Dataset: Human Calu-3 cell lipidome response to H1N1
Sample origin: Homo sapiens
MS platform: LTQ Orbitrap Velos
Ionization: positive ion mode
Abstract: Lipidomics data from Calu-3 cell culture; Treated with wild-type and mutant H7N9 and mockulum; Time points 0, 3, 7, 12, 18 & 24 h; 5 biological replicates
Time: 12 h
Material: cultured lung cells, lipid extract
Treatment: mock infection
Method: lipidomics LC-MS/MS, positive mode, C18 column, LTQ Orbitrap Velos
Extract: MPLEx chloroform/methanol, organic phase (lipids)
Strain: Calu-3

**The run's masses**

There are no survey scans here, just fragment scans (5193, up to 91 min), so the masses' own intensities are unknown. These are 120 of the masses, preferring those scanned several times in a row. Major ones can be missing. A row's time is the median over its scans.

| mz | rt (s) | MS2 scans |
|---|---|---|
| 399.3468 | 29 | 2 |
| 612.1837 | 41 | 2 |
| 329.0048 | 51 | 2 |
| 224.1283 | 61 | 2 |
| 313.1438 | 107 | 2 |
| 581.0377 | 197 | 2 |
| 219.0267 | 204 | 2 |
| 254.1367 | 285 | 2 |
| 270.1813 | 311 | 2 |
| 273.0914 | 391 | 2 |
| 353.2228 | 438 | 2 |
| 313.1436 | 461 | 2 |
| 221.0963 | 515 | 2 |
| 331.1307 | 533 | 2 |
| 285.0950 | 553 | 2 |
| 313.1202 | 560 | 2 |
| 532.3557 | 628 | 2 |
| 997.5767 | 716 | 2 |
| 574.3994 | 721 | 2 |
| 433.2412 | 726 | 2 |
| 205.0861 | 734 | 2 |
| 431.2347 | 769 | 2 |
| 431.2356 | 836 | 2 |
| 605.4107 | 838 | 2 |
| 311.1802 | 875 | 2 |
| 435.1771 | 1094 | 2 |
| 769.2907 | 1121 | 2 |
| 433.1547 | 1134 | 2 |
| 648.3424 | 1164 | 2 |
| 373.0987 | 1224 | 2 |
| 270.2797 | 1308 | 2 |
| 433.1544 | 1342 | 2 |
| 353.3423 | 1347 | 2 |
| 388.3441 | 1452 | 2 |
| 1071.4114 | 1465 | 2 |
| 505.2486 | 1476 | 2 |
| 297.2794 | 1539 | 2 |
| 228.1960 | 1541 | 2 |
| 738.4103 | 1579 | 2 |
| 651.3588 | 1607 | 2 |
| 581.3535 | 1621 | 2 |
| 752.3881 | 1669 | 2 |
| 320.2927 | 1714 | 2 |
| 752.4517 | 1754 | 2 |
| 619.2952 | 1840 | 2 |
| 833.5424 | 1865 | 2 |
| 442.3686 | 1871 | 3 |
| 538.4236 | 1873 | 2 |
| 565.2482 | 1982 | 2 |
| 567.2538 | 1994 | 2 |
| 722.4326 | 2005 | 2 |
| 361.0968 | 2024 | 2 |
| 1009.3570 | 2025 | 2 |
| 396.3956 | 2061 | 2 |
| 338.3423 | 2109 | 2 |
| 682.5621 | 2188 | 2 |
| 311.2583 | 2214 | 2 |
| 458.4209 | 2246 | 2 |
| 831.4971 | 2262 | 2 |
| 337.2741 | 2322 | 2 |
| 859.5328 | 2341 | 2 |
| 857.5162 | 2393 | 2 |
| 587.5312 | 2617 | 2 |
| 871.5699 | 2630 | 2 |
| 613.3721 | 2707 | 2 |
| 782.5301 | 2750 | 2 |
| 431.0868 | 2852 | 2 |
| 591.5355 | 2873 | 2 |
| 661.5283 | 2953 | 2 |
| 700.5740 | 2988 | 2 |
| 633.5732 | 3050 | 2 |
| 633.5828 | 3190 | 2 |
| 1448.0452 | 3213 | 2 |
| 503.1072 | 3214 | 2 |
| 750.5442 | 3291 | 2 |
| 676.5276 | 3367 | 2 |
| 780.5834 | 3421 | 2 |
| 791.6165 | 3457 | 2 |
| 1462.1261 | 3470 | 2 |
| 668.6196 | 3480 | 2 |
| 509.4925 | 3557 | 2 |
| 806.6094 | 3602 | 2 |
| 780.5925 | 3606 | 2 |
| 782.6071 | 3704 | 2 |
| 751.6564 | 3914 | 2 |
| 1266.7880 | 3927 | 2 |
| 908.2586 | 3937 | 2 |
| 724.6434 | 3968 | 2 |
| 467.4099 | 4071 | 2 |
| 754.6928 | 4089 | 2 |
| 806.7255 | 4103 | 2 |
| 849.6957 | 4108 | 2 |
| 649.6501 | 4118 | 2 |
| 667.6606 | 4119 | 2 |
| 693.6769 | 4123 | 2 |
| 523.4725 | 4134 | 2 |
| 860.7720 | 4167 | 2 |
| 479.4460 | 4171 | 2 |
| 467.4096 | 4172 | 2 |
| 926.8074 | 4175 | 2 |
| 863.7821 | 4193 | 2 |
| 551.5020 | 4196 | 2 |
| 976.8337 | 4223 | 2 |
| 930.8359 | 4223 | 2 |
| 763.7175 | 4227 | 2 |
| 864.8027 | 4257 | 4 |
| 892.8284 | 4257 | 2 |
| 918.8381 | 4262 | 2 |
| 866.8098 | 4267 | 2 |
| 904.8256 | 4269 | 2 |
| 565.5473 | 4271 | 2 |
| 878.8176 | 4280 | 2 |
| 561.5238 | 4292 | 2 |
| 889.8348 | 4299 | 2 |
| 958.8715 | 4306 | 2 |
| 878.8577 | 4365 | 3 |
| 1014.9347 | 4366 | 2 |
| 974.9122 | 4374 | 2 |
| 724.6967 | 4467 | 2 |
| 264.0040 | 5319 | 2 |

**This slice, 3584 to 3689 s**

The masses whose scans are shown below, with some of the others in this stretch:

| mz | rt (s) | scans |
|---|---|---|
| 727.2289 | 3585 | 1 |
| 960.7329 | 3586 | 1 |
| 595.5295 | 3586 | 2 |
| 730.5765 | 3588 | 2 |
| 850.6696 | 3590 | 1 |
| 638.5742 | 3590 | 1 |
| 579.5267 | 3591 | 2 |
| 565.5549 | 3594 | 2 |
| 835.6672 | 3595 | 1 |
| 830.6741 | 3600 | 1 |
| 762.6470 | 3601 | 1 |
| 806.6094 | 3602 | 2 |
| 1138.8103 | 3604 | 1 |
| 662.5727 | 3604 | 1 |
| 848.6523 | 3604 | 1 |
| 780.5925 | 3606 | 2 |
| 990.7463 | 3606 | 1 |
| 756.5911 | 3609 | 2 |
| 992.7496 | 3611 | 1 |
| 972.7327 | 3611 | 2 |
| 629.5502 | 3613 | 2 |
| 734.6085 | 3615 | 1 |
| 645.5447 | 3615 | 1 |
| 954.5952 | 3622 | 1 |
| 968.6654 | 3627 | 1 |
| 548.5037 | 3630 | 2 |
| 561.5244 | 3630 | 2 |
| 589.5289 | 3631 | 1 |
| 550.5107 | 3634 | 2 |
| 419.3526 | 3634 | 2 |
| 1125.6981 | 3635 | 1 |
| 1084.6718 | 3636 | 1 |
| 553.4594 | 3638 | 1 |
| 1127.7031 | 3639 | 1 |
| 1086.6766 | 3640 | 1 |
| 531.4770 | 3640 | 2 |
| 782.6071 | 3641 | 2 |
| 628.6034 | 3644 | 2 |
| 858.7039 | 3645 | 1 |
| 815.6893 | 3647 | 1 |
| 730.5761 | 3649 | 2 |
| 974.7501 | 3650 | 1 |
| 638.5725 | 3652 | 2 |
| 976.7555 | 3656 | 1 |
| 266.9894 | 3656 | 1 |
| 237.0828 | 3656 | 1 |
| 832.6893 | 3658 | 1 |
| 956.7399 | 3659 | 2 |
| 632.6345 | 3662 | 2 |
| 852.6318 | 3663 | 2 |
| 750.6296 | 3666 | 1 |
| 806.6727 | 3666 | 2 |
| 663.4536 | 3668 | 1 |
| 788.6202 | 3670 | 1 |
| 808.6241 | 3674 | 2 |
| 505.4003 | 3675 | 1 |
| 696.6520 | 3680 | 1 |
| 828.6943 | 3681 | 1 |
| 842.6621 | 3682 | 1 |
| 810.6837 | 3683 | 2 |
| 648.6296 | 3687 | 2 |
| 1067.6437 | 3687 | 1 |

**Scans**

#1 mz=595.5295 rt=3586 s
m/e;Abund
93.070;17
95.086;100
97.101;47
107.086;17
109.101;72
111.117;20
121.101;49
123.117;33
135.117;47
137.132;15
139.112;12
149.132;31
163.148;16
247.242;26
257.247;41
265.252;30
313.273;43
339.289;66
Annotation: C37H71O5+; most likely C37H70O5 as [M+H]+. No structure assigned. Estimated probability 1.00. Likely class: Glycerolipids.
Peaks:
93.070: C7H9+
95.086: C7H11+
97.101: C7H13+
107.086: C8H11+
109.101: C8H13+
111.117: C8H15+
121.101: C9H13+
123.117: C9H15+
135.117: C10H15+
137.132: C10H17+
139.112: C9H15O+
149.132: C11H17+
163.148: C12H19+
247.242: C18H31+
257.247: C16H33O2+
265.252: C18H33O+
313.273: C19H37O3+
339.289: C21H39O3+

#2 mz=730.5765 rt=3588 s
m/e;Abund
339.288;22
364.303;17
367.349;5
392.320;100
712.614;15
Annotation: Tentative composition C41H81NO7P+. Estimated probability 0.80.
Peaks:
339.288: C21H39O3+

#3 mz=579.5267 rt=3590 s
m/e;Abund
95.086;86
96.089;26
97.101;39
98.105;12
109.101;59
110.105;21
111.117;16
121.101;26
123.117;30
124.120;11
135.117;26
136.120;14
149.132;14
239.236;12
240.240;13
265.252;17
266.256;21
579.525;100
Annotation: Small ions: 149.132 C11H17+, 135.117 C10H15+, 123.117 C9H15+, 121.101 C9H13+, 111.117 C8H15+, 109.101 C8H13+, 97.101 C7H13+, 95.086 C7H11+. Formula: undetermined. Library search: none.

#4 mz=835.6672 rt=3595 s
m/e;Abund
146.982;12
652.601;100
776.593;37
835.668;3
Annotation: [M+Na]+ of SM 42:2;O2, C47H93N2O6P. Estimated probability 0.94.
Peaks:
146.982: C2H5NaO4P+
776.593: C44H84NNaO6P+
835.668: C47H93N2NaO6P+ precursor

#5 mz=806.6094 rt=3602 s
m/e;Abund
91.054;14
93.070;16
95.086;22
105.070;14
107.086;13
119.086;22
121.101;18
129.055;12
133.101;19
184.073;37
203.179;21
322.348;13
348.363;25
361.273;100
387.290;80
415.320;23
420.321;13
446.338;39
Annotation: Ion formula C47H85NO7P+; adduct and structure open. Estimated probability 0.97.
Peaks:
91.054: C7H7+
93.070: C7H9+
95.086: C7H11+
105.070: C8H9+
107.086: C8H11+
119.086: C9H11+
121.101: C9H13+
129.055: C6H9O3+
133.101: C10H13+
184.073: C5H15NO4P+
203.179: C15H23+
322.348: C22H44N+
348.363: C24H46N+
361.273: C23H37O3+
387.290: C25H39O3+
415.320: C27H43O3+
446.338: C24H49NO4P+

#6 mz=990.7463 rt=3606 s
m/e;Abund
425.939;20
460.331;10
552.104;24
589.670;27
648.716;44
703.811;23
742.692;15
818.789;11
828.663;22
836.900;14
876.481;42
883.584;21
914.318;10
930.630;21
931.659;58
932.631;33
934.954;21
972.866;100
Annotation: Tentative composition C54H104NO14+. This ion alone may not settle the call.

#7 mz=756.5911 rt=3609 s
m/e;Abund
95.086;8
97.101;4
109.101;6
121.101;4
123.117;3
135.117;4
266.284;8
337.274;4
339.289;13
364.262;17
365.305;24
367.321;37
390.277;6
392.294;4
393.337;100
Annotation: Ion formula C43H83NO7P+; adduct and structure open. Estimated probability 1.00. Likely class: Glycerophospholipids.
Peaks:
95.086: C7H11+
97.101: C7H13+
109.101: C8H13+
121.101: C9H13+
266.284: C18H36N+
339.289: C21H39O3+
364.262: C18H39NO4P+
365.305: C23H41O3+
367.321: C23H43O3+
393.337: C25H45O3+

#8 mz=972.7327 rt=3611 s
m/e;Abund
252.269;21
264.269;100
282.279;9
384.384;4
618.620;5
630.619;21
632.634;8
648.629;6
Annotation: C54H102NO13+; most likely C54H101NO13 as [M+H]+. No structure assigned. Estimated probability 0.99. Likely class: Sphingolipids.
Peaks:
252.269: C17H34N+
264.269: C18H34N+
282.279: C18H36NO+
384.384: C24H50NO2+
618.620: C41H80NO2+
630.619: C42H80NO2+
632.634: C42H82NO2+
648.629: C42H82NO3+

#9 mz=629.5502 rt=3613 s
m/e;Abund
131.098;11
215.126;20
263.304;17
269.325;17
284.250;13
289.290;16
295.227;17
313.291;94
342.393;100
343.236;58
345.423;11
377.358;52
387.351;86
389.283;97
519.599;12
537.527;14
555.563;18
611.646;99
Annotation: Ion formula C41H73O4+; adduct and structure open. This scan alone may not settle the call. Much of the strong signal is not assigned to this ion.

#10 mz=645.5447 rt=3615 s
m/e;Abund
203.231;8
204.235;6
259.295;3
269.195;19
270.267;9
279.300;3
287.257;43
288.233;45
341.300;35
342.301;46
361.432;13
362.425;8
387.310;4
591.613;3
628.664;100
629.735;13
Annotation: Tentative composition C41H73O5+. Much of the strong signal is not assigned to this ion.

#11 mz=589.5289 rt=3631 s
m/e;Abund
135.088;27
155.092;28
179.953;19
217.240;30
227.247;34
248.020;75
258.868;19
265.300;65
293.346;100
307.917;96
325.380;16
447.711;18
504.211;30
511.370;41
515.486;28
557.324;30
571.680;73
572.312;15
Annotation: Tentative composition C37H69N2O3+. This ion alone may not settle the call.

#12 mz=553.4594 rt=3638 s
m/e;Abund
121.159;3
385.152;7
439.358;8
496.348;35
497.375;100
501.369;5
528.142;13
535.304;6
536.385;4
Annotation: Ion formula C35H62NaO3+; adduct and structure open. This ion alone may not settle the call.

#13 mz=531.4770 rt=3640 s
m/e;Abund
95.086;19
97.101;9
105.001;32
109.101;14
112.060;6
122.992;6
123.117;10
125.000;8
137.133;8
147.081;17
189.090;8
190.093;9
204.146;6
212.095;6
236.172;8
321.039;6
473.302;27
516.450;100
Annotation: Tentative composition C35H63O3+. This ion alone may not settle the call.

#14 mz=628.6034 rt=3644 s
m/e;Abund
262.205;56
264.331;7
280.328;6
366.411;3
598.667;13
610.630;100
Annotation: Ion formula C42H78NO2+; adduct and structure open. This scan alone may not settle the call. Much of the strong signal is not assigned to this ion.

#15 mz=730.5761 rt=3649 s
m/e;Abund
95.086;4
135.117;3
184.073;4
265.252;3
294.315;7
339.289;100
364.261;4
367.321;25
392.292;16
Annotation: Ion formula C41H81NO7P+; adduct and structure open. Estimated probability 0.99.
Peaks:
95.086: C7H11+
294.315: C20H40N+
339.289: C21H39O3+
367.321: C23H43O3+
392.292: C20H43NO4P+

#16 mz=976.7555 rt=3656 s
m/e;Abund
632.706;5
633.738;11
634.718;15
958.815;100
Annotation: Tentative composition C54H104NO13+. The selected precursor is its M+2 isotope peak.

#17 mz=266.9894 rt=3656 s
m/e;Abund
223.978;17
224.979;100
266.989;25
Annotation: Reads as inorganic or metal-containing ion. Estimated probability 0.80.

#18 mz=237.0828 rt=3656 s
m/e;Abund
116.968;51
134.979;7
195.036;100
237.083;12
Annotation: Reads as inorganic or metal-containing ion. Estimated probability 0.93.

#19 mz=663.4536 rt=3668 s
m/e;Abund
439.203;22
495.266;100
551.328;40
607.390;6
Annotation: Neutral formula C42H63O4P ([M+H]+); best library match Tris(2,4-di-tert-butylphenyl)phosphate, SMILES CC(C)(C)c1ccc(OP(=O)(Oc2ccc(C(C)(C)C)cc2C(C)(C)C)Oc2ccc(C(C)(C)C)cc2C(C)(C)C)c(C(C)(C)C)c1. Belongs to Organic acids and derivatives > Organic phosphoric acids and derivatives.
Peaks:
439.203: C26H32O4P+
495.266: C30H40O4P+
551.328: C34H48O4P+
607.390: C38H56O4P+

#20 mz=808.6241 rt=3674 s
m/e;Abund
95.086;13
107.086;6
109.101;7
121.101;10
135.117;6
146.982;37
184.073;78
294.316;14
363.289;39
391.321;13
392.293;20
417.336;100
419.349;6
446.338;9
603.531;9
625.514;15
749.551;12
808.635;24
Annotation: Ion formula C47H87NO7P+; adduct and structure open. Estimated probability 0.98. Likely class: Glycerophospholipids.
Peaks:
95.086: C7H11+
107.086: C8H11+
109.101: C8H13+
121.101: C9H13+
135.117: C10H15+
184.073: C5H15NO4P+
294.316: C20H40N+
363.289: C23H39O3+
391.321: C25H43O3+
392.293: C20H43NO4P+
417.336: C27H45O3+
446.338: C24H49NO4P+
625.514: C34H74O7P+
749.551: C44H78O7P+

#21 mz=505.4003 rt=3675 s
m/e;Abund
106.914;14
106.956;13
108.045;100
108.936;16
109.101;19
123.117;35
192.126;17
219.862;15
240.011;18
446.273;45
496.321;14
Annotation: Small ions: 123.117 C9H15+, 109.101 C8H13+, 108.045 C6H6NO+. Formula: undetermined. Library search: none.

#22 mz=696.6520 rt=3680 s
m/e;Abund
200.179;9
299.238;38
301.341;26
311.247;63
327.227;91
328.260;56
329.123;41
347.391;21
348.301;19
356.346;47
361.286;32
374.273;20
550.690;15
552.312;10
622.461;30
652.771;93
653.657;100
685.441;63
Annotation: Tentative composition C43H86NO5+.

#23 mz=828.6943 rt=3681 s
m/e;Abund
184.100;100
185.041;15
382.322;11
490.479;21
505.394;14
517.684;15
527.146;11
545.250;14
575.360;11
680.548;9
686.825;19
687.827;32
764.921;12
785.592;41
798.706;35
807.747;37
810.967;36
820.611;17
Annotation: Tentative composition C48H94NO9+. This ion alone may not settle the call. Much of the strong signal is not assigned to this ion.

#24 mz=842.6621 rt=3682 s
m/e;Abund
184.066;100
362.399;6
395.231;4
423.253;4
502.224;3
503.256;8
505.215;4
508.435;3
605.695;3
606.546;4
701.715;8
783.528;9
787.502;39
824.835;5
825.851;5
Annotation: Tentative composition C48H93NO8P+. This scan alone may not settle the call.

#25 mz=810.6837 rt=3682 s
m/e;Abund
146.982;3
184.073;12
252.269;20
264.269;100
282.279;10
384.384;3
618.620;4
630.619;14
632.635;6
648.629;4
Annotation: Level 3: HexCer 18:1;O2/24:1 | C48H91NO8 | [M+H]+.
Peaks:
252.269: C17H34N+
264.269: C18H34N+
282.279: C18H36NO+
630.619: C42H80NO2+
632.635: C42H82NO2+

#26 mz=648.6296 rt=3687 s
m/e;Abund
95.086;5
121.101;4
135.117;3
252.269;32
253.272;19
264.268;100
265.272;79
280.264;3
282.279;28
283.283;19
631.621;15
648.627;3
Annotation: Cer 18:1;O2/24:1, C42H81NO3, [M+H]+; ceramide by its class-specific fragments.
Peaks:
95.086: C7H11+
121.101: C9H13+
252.269: C17H34N+
264.268: C18H34N+
282.279: C18H36NO+
648.627: C42H82NO3+ precursor

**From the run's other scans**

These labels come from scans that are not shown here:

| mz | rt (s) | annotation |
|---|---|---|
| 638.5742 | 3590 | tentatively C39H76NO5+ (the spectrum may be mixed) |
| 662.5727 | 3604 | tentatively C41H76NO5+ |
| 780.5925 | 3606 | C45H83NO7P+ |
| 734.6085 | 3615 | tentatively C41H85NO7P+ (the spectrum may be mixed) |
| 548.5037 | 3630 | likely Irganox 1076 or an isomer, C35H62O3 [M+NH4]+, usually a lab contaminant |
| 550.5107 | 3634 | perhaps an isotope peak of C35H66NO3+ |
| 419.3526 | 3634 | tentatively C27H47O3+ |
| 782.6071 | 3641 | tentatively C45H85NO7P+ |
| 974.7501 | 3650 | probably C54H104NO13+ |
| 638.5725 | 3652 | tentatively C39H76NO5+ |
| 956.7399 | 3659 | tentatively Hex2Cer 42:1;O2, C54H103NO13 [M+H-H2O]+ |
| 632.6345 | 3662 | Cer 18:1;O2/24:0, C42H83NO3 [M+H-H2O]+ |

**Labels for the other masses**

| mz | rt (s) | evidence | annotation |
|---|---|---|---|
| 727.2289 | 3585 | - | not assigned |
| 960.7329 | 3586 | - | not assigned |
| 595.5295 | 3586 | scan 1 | probably C37H70O5 [M+H]+ |
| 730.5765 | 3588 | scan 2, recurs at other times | tentatively C41H81NO7P+ (perhaps background, or a peak's tail) |
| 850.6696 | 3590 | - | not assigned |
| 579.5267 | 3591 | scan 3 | not assigned |
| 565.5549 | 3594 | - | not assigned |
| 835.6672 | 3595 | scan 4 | SM 42:2;O2, C47H93N2O6P [M+Na]+ |
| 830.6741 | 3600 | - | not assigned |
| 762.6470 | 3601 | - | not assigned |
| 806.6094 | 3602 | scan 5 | C47H85NO7P+ |
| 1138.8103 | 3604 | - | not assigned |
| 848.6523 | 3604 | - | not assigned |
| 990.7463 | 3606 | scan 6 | tentatively C54H104NO14+ |
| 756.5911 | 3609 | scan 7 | C43H83NO7P+ |
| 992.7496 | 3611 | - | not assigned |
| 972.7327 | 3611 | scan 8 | probably C54H101NO13 [M+H]+ |
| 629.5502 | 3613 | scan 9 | probably C41H73O4+ (the spectrum may be mixed) |
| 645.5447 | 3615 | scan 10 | tentatively C41H73O5+ (the spectrum may be mixed) |
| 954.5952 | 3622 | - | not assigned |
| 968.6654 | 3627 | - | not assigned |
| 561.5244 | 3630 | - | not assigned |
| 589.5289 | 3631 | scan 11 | tentatively C37H69N2O3+ |
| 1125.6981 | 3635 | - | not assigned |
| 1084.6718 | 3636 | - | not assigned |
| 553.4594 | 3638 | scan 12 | probably C35H62NaO3+ |
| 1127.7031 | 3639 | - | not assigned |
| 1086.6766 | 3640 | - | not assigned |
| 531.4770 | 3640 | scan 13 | tentatively C35H63O3+ |
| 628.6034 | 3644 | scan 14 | probably C42H78NO2+ (the spectrum may be mixed) |
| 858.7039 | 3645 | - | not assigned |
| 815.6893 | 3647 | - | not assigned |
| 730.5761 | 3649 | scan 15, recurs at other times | C41H81NO7P+ (perhaps background, or a peak's tail) |
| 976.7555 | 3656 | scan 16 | perhaps an isotope peak of C54H104NO13+ |
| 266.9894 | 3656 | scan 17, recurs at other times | probably an inorganic or metal-containing ion (perhaps background, or a peak's tail) |
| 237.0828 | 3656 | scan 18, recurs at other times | probably an inorganic or metal-containing ion (perhaps background, or a peak's tail) |
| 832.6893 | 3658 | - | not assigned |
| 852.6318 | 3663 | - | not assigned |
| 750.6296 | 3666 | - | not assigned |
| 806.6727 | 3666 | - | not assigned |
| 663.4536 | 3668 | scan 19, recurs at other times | putatively Tris(2,4-di-tert-butylphenyl)phosphate, C42H63O4P [M+H]+, usually a lab contaminant (perhaps background, or a peak's tail) |
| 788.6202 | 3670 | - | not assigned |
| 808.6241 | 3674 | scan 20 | C47H87NO7P+ |
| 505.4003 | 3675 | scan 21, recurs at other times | not assigned (perhaps background, or a peak's tail) |
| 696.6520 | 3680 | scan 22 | tentatively C43H86NO5+ |
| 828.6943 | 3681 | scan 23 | tentatively C48H94NO9+ (the spectrum may be mixed) |
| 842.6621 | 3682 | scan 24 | tentatively C48H93NO8P+ |
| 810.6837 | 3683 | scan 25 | HexCer 18:1;O2/24:1, C48H91NO8 [M+H]+ |
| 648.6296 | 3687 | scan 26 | Cer 18:1;O2/24:1, C42H81NO3 [M+H]+ |
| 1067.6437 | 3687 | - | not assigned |